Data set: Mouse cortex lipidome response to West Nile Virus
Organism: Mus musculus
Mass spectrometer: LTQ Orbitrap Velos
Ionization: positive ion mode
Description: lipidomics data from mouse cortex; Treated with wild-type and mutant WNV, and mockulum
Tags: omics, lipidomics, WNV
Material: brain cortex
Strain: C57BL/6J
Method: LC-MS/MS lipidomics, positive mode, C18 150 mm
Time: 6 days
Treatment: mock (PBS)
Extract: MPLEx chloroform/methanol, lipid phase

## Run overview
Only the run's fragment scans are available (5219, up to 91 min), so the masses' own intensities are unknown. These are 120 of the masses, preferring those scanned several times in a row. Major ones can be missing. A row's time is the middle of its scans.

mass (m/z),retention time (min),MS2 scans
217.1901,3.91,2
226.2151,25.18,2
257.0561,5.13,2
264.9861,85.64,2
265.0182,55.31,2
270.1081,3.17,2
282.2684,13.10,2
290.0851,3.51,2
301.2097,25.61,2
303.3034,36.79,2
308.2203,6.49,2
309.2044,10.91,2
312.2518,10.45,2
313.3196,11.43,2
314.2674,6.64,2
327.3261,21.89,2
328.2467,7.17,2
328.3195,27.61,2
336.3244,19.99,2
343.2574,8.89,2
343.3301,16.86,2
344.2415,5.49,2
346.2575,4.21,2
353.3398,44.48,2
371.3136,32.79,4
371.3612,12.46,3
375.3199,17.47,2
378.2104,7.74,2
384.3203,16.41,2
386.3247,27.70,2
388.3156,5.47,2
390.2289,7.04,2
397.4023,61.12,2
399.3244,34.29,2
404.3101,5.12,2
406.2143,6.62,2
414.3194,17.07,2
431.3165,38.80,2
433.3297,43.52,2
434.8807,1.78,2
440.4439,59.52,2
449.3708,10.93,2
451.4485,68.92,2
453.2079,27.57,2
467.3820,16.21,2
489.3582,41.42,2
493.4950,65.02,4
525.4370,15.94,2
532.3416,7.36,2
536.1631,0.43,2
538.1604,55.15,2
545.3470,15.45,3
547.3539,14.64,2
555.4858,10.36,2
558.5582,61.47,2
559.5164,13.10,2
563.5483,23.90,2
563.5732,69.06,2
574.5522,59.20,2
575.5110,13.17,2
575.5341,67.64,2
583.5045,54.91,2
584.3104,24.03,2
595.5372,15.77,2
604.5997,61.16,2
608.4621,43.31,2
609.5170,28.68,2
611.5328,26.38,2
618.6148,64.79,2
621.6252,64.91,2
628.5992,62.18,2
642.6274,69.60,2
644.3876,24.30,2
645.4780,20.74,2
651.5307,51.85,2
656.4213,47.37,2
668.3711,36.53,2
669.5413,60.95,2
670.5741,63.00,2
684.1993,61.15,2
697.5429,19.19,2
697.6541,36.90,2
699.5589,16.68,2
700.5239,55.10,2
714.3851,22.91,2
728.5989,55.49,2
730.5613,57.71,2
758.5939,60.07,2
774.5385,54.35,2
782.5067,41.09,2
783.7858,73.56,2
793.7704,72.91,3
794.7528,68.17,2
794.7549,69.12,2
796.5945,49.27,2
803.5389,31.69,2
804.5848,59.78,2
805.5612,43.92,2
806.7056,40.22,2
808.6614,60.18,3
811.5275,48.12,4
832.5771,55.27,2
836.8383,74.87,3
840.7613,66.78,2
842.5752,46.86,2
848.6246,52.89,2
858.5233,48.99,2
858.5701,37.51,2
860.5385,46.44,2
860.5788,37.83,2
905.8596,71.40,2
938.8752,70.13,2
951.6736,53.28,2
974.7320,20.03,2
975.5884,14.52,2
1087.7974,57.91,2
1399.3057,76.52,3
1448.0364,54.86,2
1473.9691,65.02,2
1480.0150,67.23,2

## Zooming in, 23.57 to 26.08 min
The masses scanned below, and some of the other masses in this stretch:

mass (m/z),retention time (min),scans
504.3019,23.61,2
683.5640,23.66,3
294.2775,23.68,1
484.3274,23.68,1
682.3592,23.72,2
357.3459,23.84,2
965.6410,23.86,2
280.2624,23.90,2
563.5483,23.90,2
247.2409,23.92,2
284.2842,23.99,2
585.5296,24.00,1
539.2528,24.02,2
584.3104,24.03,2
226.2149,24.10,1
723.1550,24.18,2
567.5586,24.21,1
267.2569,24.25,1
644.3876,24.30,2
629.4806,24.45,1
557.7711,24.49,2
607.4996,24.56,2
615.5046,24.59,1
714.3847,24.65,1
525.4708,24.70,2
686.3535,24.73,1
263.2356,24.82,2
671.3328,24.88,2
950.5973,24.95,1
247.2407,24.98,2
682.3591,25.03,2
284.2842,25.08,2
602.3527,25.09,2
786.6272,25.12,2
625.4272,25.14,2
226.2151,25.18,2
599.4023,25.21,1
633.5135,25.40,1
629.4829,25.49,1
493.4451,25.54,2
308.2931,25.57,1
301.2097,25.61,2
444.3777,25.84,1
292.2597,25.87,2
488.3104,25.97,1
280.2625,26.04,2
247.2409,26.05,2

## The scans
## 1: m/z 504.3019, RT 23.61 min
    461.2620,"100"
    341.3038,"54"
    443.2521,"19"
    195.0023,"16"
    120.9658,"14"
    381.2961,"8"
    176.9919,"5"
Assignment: [M+Na]+ of LPE 18:0, C23H48NO7P; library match, given at the level the spectrum supports.
Peak assignments:
- m/z 461.2620 C21H43NaO7P+ (loss of C2H5N)
- m/z 443.2521 C21H41NaO6P+ (loss of C2H7NO)
- m/z 381.2961 C21H42NaO4+
- m/z 341.3038 C21H41O3+
- m/z 195.0023 C3H9NaO6P+
- m/z 176.9919 C3H7NaO5P+

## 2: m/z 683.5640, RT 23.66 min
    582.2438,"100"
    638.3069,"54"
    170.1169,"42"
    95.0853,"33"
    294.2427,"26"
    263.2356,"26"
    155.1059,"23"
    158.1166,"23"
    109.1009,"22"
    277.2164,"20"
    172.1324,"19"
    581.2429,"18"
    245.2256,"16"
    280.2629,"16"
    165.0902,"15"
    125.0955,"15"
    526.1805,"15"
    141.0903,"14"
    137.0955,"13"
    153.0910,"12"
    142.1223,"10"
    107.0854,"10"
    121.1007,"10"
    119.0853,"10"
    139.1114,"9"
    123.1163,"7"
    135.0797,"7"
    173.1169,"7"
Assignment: Reads as siloxane background ion. This scan alone may not settle the call.

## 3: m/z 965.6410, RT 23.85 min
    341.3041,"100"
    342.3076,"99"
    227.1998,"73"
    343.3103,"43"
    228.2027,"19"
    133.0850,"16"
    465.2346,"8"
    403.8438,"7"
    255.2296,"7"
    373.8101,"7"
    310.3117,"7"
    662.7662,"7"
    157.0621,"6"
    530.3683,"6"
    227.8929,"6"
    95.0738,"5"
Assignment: Best ion formula, uncertain: C46H97N2O14P2+. What was isolated is the M+2 isotope of that ion.

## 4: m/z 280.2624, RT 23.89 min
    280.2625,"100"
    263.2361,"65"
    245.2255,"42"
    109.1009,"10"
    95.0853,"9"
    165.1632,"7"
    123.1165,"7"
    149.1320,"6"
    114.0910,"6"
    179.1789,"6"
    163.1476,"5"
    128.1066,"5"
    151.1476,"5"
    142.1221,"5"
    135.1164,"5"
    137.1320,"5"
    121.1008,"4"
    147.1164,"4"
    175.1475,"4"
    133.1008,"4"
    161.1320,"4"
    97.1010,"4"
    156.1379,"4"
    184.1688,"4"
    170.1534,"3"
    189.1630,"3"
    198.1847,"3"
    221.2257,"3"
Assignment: Composition C18H34NO+; not identified further.
Peak assignments:
- m/z 280.2625 C18H34NO+ precursor
- m/z 263.2361 C18H31O+ (loss of NH3)
- m/z 245.2255 C18H29+ (loss of H2O + NH3)
- m/z 221.2257 C16H29+ (loss of C2H5NO)
- m/z 198.1847 C12H24NO+ (loss of C6H10)
- m/z 184.1688 C11H22NO+ (loss of C7H12)
- m/z 179.1789 C13H23+
- m/z 170.1534 C10H20NO+
- m/z 165.1632 C12H21+
- m/z 163.1476 C12H19+
- m/z 156.1379 C9H18NO+
- m/z 151.1476 C11H19+
- m/z 149.1320 C11H17+
- m/z 147.1164 C11H15+
- m/z 142.1221 C8H16NO+
- m/z 137.1320 C10H17+
- m/z 135.1164 C10H15+
- m/z 133.1008 C10H13+
- m/z 128.1066 C7H14NO+
- m/z 123.1165 C9H15+
- m/z 121.1008 C9H13+
- m/z 114.0910 C6H12NO+
- m/z 109.1009 C8H13+
- m/z 97.1010 C7H13+
- m/z 95.0853 C7H11+

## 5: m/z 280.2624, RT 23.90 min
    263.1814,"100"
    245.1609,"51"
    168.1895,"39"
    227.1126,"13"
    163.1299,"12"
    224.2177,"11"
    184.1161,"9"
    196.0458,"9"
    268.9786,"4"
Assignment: Best ion formula, uncertain: C18H34NO+. Much of the strong signal is not assigned to this ion.

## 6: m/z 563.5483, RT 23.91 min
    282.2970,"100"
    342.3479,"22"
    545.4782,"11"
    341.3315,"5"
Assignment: Composition C36H71N2O2+; not identified further. This scan alone may not settle the call. Much of the strong signal is not assigned to this ion.

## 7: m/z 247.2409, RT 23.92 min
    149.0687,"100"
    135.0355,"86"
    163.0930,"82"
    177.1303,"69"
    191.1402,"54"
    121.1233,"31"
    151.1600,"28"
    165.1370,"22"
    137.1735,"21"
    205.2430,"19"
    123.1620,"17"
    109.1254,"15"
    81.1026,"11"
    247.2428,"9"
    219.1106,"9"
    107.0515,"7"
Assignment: Composition C18H31+; not identified further. This scan alone may not settle the call. Much of the strong signal is not assigned to this ion.

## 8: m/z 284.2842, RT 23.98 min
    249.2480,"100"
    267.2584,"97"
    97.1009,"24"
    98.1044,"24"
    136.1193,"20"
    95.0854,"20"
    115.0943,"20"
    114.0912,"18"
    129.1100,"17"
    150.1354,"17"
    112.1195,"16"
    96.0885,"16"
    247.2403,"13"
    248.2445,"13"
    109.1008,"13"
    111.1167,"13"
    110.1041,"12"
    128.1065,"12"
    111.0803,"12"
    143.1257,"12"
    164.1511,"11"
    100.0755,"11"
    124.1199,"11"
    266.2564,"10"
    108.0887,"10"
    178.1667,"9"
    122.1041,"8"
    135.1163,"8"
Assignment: Precursor loses NH3 to 267.2584, H2O + NH3 to 249.2480. No confident formula. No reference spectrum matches.

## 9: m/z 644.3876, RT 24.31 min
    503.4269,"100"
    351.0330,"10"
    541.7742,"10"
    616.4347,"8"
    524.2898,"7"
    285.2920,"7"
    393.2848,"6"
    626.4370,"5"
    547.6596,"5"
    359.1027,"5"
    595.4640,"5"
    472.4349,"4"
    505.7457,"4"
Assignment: Best ion formula, uncertain: C33H59NO9P+. This scan alone may not settle the call.

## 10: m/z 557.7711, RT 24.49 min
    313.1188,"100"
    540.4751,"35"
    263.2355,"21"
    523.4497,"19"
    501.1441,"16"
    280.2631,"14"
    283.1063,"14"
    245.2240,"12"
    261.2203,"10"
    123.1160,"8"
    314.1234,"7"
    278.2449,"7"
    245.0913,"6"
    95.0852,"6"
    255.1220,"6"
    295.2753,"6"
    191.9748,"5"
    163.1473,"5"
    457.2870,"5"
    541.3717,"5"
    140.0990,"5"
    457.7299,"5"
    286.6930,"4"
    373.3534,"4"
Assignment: By mass alone: 123.1160 C9H15+, 95.0852 C7H11+. No confident formula. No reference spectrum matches.

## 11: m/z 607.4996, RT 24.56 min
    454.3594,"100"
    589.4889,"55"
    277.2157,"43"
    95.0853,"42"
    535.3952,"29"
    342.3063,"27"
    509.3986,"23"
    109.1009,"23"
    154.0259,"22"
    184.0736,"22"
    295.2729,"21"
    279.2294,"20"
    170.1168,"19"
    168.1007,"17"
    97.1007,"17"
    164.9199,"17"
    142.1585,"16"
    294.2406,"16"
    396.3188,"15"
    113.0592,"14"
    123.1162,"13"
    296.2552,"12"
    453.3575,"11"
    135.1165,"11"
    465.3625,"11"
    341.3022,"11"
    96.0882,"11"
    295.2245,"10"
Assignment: Best ion formula, uncertain: C36H67N2O5+. Another ion of the same compound would help confirm this.

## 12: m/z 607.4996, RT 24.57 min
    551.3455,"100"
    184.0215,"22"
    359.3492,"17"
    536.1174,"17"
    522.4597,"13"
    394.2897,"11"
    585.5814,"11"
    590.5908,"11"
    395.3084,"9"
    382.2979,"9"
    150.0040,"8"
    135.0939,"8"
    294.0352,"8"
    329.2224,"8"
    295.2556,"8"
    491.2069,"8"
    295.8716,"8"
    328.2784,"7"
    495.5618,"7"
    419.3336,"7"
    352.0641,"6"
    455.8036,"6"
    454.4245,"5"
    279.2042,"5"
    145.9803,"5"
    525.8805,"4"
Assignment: Best ion formula, uncertain: C36H67N2O5+. Another ion of the same compound would help confirm this.

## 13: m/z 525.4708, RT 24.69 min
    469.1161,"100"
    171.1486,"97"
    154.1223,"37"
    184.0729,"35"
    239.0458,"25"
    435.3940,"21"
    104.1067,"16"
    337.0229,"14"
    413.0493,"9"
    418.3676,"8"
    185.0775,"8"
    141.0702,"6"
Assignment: By mass alone: 154.1223 C9H16NO+, 141.0702 C11H9+, 104.1067 C5H14NO+. Often a marker: 104.1067 (choline); isomers are possible. No confident formula. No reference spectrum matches.

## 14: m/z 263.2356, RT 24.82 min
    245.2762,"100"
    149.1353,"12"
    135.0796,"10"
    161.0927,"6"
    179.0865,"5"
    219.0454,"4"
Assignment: Composition C18H31O+; not identified further. This scan alone may not settle the call. Much of the strong signal is not assigned to this ion.

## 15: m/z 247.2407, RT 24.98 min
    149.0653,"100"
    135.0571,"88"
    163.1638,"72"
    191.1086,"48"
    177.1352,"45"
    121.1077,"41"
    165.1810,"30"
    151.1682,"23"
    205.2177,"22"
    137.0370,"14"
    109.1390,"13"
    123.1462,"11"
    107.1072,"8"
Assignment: Composition C18H31+; not identified further. This scan alone may not settle the call. Much of the strong signal is not assigned to this ion.

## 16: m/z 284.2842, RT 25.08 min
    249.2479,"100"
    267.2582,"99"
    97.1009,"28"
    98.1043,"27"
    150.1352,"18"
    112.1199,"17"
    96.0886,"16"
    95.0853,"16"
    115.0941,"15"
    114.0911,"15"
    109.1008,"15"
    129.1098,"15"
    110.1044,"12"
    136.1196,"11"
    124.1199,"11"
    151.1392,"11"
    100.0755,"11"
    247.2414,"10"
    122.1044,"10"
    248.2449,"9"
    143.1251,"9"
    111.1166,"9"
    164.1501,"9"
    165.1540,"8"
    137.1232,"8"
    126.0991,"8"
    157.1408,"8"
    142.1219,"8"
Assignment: Precursor loses NH3 to 267.2582, H2O + NH3 to 249.2479. No confident formula. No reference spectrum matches.

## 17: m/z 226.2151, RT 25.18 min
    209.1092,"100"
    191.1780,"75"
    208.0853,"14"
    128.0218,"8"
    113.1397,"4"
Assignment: Best ion formula, uncertain: C14H28NO+. Much of the strong signal is not assigned to this ion.

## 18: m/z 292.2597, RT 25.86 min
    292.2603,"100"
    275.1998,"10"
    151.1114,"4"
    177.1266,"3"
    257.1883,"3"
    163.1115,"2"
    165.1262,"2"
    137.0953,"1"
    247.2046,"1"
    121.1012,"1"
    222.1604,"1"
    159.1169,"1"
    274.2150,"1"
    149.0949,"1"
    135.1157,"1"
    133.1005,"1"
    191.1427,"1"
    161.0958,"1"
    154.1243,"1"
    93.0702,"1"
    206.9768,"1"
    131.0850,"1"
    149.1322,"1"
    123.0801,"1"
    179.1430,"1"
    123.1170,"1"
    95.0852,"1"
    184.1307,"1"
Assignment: No confident formula. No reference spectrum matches.

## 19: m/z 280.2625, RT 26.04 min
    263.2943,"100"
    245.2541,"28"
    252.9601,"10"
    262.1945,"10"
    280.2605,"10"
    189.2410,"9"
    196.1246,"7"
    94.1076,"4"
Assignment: Composition C18H34NO+; not identified further. This scan alone may not settle the call. Much of the strong signal is not assigned to this ion.

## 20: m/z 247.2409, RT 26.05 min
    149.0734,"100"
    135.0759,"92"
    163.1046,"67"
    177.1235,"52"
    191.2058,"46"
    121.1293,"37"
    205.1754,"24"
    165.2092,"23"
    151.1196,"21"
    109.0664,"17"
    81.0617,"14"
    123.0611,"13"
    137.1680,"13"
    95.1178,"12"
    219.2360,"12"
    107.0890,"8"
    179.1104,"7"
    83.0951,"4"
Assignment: Composition C18H31+; not identified further. This scan alone may not settle the call. Much of the strong signal is not assigned to this ion.

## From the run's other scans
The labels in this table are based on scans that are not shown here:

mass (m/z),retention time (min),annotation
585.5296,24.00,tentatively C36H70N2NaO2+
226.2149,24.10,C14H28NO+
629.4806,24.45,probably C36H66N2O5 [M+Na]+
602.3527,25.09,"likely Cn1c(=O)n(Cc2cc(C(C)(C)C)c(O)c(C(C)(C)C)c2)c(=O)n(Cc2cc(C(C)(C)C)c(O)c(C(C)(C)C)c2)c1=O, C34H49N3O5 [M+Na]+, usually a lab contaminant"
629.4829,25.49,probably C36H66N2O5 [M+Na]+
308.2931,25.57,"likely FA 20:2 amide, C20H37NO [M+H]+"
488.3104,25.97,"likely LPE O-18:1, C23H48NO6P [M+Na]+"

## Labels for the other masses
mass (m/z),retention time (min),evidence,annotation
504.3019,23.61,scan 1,"putatively LPE 18:0, C23H48NO7P [M+Na]+"
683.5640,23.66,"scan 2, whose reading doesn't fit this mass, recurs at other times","unassigned (perhaps background, or a peak's tail)"
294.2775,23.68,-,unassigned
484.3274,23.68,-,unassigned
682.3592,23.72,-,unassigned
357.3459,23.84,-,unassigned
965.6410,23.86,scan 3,perhaps an isotope peak of C46H97N2O14P2+
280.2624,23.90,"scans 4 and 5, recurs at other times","C18H34NO+ (perhaps background, or a peak's tail)"
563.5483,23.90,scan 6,probably C36H71N2O2+ (the spectrum may be mixed)
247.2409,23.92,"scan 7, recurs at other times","probably C18H31+ (the spectrum may be mixed) (perhaps background, or a peak's tail)"
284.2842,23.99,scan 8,unassigned
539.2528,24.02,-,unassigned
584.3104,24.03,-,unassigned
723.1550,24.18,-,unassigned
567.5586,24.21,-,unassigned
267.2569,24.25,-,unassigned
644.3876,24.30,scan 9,tentatively C33H59NO9P+
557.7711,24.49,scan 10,unassigned
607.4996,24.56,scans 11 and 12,tentatively C36H67N2O5+
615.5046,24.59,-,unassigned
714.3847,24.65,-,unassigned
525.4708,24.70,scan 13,unassigned
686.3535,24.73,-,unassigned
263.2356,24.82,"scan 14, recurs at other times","probably C18H31O+ (the spectrum may be mixed) (perhaps background, or a peak's tail)"
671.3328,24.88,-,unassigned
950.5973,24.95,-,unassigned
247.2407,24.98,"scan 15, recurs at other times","probably C18H31+ (the spectrum may be mixed) (perhaps background, or a peak's tail)"
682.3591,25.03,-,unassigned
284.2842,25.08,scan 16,unassigned
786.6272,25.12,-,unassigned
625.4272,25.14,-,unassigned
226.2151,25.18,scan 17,tentatively C14H28NO+ (the spectrum may be mixed)
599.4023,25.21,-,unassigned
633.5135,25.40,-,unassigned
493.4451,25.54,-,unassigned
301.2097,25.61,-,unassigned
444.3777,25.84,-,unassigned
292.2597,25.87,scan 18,unassigned
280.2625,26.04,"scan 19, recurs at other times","probably C18H34NO+ (the spectrum may be mixed) (perhaps background, or a peak's tail)"
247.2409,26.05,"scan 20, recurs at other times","probably C18H31+ (the spectrum may be mixed) (perhaps background, or a peak's tail)"